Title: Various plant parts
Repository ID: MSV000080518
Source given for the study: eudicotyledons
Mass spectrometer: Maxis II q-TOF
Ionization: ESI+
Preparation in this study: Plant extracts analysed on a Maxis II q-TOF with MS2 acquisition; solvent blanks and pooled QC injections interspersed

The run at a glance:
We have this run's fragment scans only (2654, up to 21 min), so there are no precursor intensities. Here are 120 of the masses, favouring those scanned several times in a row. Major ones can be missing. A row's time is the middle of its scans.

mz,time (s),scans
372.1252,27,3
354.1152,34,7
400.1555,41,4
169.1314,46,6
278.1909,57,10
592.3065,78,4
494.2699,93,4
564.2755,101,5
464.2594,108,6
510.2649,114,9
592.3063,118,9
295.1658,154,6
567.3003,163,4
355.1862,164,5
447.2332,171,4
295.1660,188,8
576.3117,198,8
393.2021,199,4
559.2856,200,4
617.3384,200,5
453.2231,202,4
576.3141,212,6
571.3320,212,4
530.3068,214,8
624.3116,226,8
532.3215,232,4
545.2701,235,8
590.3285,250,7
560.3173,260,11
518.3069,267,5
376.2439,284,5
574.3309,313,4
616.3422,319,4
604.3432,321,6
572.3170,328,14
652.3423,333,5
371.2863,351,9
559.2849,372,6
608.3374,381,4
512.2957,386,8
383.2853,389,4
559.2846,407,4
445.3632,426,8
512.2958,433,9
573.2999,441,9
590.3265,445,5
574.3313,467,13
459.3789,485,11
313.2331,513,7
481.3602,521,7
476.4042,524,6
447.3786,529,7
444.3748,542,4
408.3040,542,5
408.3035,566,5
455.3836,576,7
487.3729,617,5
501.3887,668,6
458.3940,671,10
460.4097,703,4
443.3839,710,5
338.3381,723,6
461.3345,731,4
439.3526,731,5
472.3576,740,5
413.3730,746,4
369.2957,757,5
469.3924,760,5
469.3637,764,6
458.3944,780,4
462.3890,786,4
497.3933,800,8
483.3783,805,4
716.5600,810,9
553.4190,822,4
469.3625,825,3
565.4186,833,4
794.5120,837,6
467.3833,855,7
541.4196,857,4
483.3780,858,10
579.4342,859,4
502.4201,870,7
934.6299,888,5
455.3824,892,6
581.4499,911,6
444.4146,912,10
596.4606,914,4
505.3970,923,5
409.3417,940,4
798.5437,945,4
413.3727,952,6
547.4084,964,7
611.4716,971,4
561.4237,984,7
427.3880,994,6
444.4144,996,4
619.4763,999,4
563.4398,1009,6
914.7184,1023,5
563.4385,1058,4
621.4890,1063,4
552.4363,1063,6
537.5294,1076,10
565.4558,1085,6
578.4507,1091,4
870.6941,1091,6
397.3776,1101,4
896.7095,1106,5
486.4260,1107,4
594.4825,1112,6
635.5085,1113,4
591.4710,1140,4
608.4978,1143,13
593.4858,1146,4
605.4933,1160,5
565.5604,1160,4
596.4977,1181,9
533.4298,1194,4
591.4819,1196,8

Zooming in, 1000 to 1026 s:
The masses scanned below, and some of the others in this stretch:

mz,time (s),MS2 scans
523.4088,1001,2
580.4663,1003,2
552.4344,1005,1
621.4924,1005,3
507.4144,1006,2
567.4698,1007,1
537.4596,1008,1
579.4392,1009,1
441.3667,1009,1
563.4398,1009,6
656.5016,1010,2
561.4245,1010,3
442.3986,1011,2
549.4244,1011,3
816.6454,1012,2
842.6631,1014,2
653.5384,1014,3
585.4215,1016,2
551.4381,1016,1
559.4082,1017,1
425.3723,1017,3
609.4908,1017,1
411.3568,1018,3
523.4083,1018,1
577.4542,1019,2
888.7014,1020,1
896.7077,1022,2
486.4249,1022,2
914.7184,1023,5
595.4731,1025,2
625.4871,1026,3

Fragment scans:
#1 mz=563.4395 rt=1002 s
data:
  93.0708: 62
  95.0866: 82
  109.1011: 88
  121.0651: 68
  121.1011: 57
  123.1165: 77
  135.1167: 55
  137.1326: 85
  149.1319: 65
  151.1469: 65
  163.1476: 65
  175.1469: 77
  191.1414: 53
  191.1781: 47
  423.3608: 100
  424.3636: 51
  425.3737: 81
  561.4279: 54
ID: Low-mass fragments fit 95.0866 C7H11+, 93.0708 C7H9+. Candidate ion formulas, none certain: C33H59N2O5+, score 0.11.

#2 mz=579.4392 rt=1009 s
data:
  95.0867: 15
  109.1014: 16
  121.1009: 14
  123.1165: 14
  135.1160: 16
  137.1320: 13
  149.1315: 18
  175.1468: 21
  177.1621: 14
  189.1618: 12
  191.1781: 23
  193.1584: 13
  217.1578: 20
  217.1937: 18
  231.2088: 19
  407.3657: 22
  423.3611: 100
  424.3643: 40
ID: Low-mass fragments fit 95.0867 C7H11+. Candidate ion formulas, none certain: C38H59O4+, score 0.38.

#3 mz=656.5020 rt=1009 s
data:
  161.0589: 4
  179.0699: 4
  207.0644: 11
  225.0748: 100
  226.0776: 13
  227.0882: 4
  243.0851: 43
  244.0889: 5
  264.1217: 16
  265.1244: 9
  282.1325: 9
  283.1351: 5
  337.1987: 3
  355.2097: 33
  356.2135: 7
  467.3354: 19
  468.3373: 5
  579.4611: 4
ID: Likely formula C37H66O8 ([M+NH4]+, ion C37H70NO8+). Estimated probability 0.94.
Fragment ions:
- 179.0699 = C10H11O3+
- 207.0644 = C11H11O4+
- 225.0748 = C11H13O5+
- 243.0851 = C11H15O6+
- 264.1217 = C14H18NO4+
- 265.1244 = C18H17O2+
- 282.1325 = C14H20NO5+
- 355.2097 = C19H31O6+
- 467.3354 = C27H47O6+

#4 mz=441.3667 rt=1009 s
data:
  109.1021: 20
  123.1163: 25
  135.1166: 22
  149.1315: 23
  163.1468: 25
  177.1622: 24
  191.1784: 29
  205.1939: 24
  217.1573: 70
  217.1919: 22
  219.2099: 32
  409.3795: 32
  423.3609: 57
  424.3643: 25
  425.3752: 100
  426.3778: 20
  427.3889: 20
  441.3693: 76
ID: Low-mass fragments fit 109.1021 C8H13+. Candidate ion formulas, none certain: C25H49N2O4+, score 0.47.

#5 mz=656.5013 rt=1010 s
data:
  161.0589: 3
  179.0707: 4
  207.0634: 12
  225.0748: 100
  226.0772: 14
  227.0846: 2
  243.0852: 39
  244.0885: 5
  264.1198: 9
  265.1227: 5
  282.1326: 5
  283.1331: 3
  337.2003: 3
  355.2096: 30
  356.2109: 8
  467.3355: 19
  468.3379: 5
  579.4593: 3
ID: Likely formula C37H66O8 ([M+NH4]+, ion C37H70NO8+). Estimated probability 0.94. Likely class: Carboxylic acids and derivatives.
Fragment ions:
- 179.0707 = C10H11O3+
- 207.0634 = C11H11O4+
- 225.0748 = C11H13O5+
- 243.0852 = C11H15O6+
- 265.1227 = C18H17O2+
- 282.1326 = C14H20NO5+
- 355.2096 = C19H31O6+
- 467.3355 = C27H47O6+

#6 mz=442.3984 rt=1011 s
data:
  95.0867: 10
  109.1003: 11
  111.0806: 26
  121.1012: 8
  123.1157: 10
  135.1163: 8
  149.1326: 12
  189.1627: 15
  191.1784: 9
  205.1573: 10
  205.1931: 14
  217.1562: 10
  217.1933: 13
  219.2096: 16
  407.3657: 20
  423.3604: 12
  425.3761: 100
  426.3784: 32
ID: Likely formula C30H48O ([M+NH4]+, ion C30H52NO+). Estimated probability 0.90.
Fragment ions:
- 95.0867 = C7H11+
- 109.1003 = C8H13+
- 111.0806 = C7H11O+
- 189.1627 = C14H21+
- 205.1573 = C14H21O+
- 205.1931 = C15H25+
- 217.1562 = C15H21O+
- 217.1933 = C16H25+
- 219.2096 = C16H27+
- 407.3657 = C30H47+ (H2O + NH3 lost)
- 425.3761 = C30H49O+ (NH3 lost)

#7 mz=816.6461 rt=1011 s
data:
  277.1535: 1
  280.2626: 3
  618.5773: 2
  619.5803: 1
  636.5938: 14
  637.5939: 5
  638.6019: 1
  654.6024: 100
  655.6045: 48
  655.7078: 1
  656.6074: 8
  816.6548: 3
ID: Lipid HexCer 40:1;O4 (C46H89NO10, [M+H]+); chains and positions are not fixed. Estimated probability 0.93.
Fragment ions:
- 636.5938 = C40H78NO4+
- 637.5939 = C44H77O2+
- 654.6024 = C40H80NO5+
- 816.6548 = C46H90NO10+ precursor

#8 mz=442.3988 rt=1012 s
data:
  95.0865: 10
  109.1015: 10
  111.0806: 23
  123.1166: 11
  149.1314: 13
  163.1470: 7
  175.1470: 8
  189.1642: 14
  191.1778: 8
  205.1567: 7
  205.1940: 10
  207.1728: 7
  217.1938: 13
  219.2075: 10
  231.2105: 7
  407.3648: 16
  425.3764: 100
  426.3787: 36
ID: Likely formula C30H48O ([M+NH4]+, ion C30H52NO+). A better scan would help confirm this. Estimated probability 0.85.
Fragment ions:
- 95.0865 = C7H11+
- 109.1015 = C8H13+
- 111.0806 = C7H11O+
- 189.1642 = C14H21+
- 205.1567 = C14H21O+
- 205.1940 = C15H25+
- 207.1728 = C14H23O+
- 217.1938 = C16H25+
- 231.2105 = C17H27+
- 407.3648 = C30H47+ (H2O + NH3 lost)
- 425.3764 = C30H49O+ (NH3 lost)

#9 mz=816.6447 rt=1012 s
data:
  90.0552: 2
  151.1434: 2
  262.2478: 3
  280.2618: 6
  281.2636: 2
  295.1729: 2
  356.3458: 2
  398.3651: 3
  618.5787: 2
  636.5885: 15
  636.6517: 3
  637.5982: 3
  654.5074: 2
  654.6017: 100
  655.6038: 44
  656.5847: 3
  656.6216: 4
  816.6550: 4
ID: Lipid HexCer 40:1;O4 (C46H89NO10, [M+H]+); chains and positions are not fixed. Estimated probability 0.91.
Fragment ions:
- 280.2618 = C18H34NO+
- 636.5885 = C40H78NO4+
- 654.6017 = C40H80NO5+
- 816.6550 = C46H90NO10+ precursor

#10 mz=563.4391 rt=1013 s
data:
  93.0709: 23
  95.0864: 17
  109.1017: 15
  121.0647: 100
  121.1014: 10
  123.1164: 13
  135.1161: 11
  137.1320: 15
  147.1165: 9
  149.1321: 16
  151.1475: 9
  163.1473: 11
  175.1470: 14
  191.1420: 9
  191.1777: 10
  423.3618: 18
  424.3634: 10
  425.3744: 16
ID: Low-mass fragments fit 109.1017 C8H13+, 95.0864 C7H11+, 93.0709 C7H9+. Candidate ion formulas, none certain: C33H59N2O5+, score 0.09.

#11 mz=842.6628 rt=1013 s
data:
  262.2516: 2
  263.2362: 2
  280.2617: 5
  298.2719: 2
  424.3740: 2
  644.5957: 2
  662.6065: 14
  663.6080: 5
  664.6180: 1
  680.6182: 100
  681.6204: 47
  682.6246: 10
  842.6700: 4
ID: Composition C48H92NO10+; not identified further. Estimated probability 0.99.
Fragment ions:
- 280.2617 = C18H34NO+
- 662.6065 = C42H80NO4+
- 680.6182 = C42H82NO5+
- 842.6700 = C48H92NO10+ precursor

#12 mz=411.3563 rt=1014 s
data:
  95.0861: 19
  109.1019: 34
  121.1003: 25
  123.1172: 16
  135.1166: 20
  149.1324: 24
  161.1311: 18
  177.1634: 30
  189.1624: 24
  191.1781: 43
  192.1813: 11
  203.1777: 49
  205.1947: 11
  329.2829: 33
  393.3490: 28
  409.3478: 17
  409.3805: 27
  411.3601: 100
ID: Precursor ion composition C24H47N2O3+; no structure assigned.
Fragment ions:
- 95.0861 = C7H11+
- 109.1019 = C8H13+
- 177.1634 = C13H21+
- 189.1624 = C14H21+
- 203.1777 = C15H23+
- 205.1947 = C15H25+
- 393.3490 = C24H45N2O2+ (H2O lost)
- 411.3601 = C24H47N2O3+ precursor

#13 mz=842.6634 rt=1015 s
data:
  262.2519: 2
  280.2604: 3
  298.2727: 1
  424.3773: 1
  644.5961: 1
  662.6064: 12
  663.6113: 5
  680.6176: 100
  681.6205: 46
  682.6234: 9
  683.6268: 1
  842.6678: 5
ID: Composition C48H92NO10+; not identified further. Estimated probability 0.99. Likely class: Sphingolipids.
Fragment ions:
- 662.6064 = C42H80NO4+
- 680.6176 = C42H82NO5+
- 842.6678 = C48H92NO10+ precursor

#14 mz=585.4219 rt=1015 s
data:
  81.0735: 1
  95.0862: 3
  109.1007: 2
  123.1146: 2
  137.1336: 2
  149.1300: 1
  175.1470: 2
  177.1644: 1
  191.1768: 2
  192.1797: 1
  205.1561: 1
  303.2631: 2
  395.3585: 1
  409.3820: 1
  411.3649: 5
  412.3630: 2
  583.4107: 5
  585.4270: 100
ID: Low-mass fragments fit 137.1336 C10H17+, 95.0862 C7H11+.

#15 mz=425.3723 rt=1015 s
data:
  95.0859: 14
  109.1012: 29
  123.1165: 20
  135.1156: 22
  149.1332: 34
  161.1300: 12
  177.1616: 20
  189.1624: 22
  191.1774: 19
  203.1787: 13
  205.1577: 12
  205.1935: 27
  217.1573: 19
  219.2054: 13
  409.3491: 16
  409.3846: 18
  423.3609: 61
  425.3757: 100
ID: Composition C30H49O+; not identified further. Estimated probability 0.98.
Fragment ions:
- 95.0859 = C7H11+
- 109.1012 = C8H13+
- 177.1616 = C13H21+
- 189.1624 = C14H21+
- 203.1787 = C15H23+
- 205.1577 = C14H21O+
- 205.1935 = C15H25+
- 217.1573 = C15H21O+
- 409.3491 = C29H45O+ (CH4 lost)
- 425.3757 = C30H49O+ precursor

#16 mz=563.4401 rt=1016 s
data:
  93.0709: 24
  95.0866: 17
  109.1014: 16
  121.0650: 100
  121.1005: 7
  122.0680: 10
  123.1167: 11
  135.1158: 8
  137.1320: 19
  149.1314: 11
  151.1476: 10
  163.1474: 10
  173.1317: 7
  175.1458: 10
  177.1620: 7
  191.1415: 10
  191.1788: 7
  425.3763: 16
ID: Low-mass fragments fit 95.0866 C7H11+, 93.0709 C7H9+. Candidate ion formulas, none certain: C33H59N2O5+, score 0.14.

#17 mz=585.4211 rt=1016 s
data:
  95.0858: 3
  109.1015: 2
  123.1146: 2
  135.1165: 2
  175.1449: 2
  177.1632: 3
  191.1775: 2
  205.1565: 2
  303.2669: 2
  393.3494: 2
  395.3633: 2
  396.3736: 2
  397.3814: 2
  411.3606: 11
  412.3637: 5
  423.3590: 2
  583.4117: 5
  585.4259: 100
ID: Low-mass fragments fit 109.1015 C8H13+, 95.0858 C7H11+.

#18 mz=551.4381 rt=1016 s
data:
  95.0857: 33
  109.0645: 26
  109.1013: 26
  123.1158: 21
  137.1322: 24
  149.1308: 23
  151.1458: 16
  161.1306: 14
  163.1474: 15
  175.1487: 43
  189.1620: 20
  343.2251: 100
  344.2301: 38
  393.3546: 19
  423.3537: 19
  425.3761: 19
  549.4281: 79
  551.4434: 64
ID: Candidate ion formulas, none certain: C32H59N2O5+, score 0.11.

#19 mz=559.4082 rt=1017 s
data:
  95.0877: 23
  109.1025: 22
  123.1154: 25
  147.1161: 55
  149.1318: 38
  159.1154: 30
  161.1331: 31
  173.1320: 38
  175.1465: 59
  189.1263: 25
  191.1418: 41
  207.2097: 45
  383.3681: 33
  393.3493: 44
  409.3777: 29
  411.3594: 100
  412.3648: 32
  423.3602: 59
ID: Low-mass fragments fit 109.1025 C8H13+. Candidate ion formulas, none certain: C33H55N2O5+, score 0.08.

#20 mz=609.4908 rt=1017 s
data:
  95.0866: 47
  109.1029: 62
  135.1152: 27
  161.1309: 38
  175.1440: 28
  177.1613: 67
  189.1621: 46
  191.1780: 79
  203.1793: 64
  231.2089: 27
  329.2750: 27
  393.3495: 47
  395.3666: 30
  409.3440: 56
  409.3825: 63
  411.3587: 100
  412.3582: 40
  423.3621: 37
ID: Low-mass fragments fit 109.1029 C8H13+, 95.0866 C7H11+.

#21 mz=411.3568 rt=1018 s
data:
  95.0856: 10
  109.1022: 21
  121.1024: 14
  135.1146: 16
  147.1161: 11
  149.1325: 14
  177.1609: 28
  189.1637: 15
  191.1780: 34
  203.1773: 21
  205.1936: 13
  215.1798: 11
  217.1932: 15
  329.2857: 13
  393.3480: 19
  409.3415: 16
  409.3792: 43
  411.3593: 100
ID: Composition C29H47O+; not identified further. A better scan would help confirm this. Estimated probability 0.95.
Fragment ions:
- 95.0856 = C7H11+
- 109.1022 = C8H13+
- 147.1161 = C11H15+
- 189.1637 = C14H21+
- 203.1773 = C15H23+
- 205.1936 = C15H25+
- 215.1798 = C16H23+
- 217.1932 = C16H25+
- 329.2857 = C23H37O+ (C6H10 lost)
- 393.3480 = C29H45+ (H2O lost)
- 411.3593 = C29H47O+ precursor
Structure candidates for C29H46O [M+H]+, most likely first:
- CC1(C)CCC2=C(C1)C1CCC3C4(C)CCC(=O)C(C)(C)C4CCC3(C)C1(C)CC2 0.12
- something else 0.88

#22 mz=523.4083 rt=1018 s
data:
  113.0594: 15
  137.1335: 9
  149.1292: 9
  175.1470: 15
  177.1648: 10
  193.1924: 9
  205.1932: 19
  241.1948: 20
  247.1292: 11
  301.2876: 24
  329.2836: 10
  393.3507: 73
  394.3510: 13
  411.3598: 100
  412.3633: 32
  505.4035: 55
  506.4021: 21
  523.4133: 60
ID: Low-mass fragments fit 137.1335 C10H17+. Candidate ion formulas, none certain: C30H55N2O5+, score 0.16.

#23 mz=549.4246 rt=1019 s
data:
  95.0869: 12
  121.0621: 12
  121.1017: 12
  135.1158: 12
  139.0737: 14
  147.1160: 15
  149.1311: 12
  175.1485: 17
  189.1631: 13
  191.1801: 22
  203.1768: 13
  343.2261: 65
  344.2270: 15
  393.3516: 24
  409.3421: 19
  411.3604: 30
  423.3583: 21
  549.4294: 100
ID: Low-mass fragments fit 95.0869 C7H11+. Candidate ion formulas, none certain: C32H57N2O5+, score 0.25.

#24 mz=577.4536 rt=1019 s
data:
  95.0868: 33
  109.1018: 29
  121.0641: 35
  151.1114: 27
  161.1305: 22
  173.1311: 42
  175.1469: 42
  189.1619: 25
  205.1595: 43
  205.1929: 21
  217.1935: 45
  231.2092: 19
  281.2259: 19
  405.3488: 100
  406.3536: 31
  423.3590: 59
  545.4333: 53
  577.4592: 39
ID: Low-mass fragments fit 109.1018 C8H13+, 95.0868 C7H11+.

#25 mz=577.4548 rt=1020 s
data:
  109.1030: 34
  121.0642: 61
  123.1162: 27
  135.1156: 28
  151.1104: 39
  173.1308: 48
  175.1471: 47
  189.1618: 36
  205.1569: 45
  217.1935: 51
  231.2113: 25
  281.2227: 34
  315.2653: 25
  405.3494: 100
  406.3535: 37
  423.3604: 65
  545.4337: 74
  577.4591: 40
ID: Candidate ion formulas, none certain: C32H66O6P+, score 0.28.

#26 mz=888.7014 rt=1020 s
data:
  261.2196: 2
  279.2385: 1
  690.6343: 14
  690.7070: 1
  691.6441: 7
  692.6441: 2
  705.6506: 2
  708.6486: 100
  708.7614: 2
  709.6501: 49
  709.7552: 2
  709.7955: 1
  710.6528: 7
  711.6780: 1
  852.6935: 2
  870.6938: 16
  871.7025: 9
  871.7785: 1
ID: Likely the lipid HexCer 44:1;O5 (C50H97NO11, [M+H]+). Estimated probability 0.81.
Fragment ions:
- 690.6343 = C44H84NO4+
- 708.6486 = C44H86NO5+
- 870.6938 = C50H96NO10+ (H2O lost)

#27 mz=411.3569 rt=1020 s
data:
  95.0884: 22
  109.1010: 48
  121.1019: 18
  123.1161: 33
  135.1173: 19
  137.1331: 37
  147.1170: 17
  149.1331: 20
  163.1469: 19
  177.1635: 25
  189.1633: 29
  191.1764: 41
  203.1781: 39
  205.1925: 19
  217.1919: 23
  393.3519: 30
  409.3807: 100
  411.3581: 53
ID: Composition C29H47O+; not identified further. A better scan would help confirm this. Estimated probability 0.98.
Fragment ions:
- 109.1010 = C8H13+
- 137.1331 = C10H17+
- 147.1170 = C11H15+
- 177.1635 = C13H21+
- 189.1633 = C14H21+
- 203.1781 = C15H23+
- 205.1925 = C15H25+
- 393.3519 = C29H45+ (H2O lost)
- 411.3581 = C29H47O+ precursor
Structure candidates for C29H46O [M+H]+, most likely first:
- CC1(C)CCC2=C(C1)C1CCC3C4(C)CCC(=O)C(C)(C)C4CCC3(C)C1(C)CC2 0.13
- something else 0.87

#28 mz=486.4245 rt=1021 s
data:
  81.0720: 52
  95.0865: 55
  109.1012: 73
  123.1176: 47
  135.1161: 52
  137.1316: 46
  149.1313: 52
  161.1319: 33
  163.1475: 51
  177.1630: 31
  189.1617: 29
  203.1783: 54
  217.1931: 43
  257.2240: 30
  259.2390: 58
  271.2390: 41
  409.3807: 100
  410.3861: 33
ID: Likely formula C32H52O2 ([M+NH4]+, ion C32H56NO2+). Estimated probability 0.85.
Fragment ions:
- 95.0865 = C7H11+
- 109.1012 = C8H13+
- 137.1316 = C10H17+
- 177.1630 = C13H21+
- 189.1617 = C14H21+
- 203.1783 = C15H23+
- 217.1931 = C16H25+
- 257.2240 = C19H29+
- 259.2390 = C19H31+
- 271.2390 = C20H31+
- 409.3807 = C30H49+ (C2H7NO2 lost)

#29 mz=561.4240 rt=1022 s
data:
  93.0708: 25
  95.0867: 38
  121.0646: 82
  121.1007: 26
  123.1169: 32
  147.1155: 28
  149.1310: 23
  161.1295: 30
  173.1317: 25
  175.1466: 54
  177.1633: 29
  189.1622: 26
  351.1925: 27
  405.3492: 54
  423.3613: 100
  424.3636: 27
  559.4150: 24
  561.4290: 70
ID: Candidate ion formulas, none certain: C33H57N2O5+, score 0.53. Top candidate: [M+H]+ of C33H56N2O5. Assuming C33H57N2O5+: assigned ions: 351.1925 C18H27N2O5+, 189.1622 C14H21+, 177.1633 C13H21+, 173.1317 C13H17+, 147.1155 C11H15+, 121.0646 C8H9O+, 95.0867 C7H11+, 93.0708 C7H9+.

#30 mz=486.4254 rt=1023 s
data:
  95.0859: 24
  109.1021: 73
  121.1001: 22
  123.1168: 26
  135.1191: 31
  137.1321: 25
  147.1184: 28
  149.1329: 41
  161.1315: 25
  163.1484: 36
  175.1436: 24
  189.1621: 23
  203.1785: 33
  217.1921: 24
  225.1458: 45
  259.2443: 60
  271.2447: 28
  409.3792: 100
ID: Likely formula C32H52O2 ([M+NH4]+, ion C32H56NO2+). Estimated probability 0.84.
Fragment ions:
- 95.0859 = C7H11+
- 109.1021 = C8H13+
- 137.1321 = C10H17+
- 147.1184 = C11H15+
- 189.1621 = C14H21+
- 203.1785 = C15H23+
- 217.1921 = C16H25+
- 259.2443 = C19H31+
- 271.2447 = C20H31+
- 409.3792 = C30H49+ (C2H7NO2 lost)

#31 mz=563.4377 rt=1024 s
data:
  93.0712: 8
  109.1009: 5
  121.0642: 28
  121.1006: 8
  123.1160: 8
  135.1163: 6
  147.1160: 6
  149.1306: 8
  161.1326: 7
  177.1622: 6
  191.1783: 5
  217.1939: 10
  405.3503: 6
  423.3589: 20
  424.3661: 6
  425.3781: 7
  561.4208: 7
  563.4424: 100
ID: Low-mass fragments fit 93.0712 C7H9+.

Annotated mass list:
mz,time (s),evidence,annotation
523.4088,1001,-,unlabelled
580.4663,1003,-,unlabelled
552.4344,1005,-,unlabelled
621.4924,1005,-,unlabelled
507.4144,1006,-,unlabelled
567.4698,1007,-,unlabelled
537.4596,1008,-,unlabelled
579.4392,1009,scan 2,unlabelled
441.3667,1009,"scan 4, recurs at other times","unlabelled (perhaps background, or a peak's tail)"
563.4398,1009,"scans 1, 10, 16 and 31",unlabelled
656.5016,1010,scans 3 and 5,probably C37H66O8 [M+NH4]+
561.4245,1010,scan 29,unlabelled
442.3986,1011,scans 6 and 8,probably C30H48O [M+NH4]+
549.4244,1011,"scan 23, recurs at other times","unlabelled (perhaps background, or a peak's tail)"
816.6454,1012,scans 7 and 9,"HexCer 40:1;O4, C46H89NO10 [M+H]+"
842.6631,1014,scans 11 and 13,C48H92NO10+
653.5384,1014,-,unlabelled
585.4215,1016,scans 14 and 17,unlabelled
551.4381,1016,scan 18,unlabelled
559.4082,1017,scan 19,unlabelled
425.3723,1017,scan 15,C30H49O+
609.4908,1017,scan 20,unlabelled
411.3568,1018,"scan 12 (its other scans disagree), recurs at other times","C24H47N2O3+ (perhaps background, or a peak's tail)"
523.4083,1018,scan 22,unlabelled
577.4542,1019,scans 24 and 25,unlabelled
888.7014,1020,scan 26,"likely HexCer 44:1;O5, C50H97NO11 [M+H]+"
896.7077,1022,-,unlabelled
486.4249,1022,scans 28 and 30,probably C32H52O2 [M+NH4]+
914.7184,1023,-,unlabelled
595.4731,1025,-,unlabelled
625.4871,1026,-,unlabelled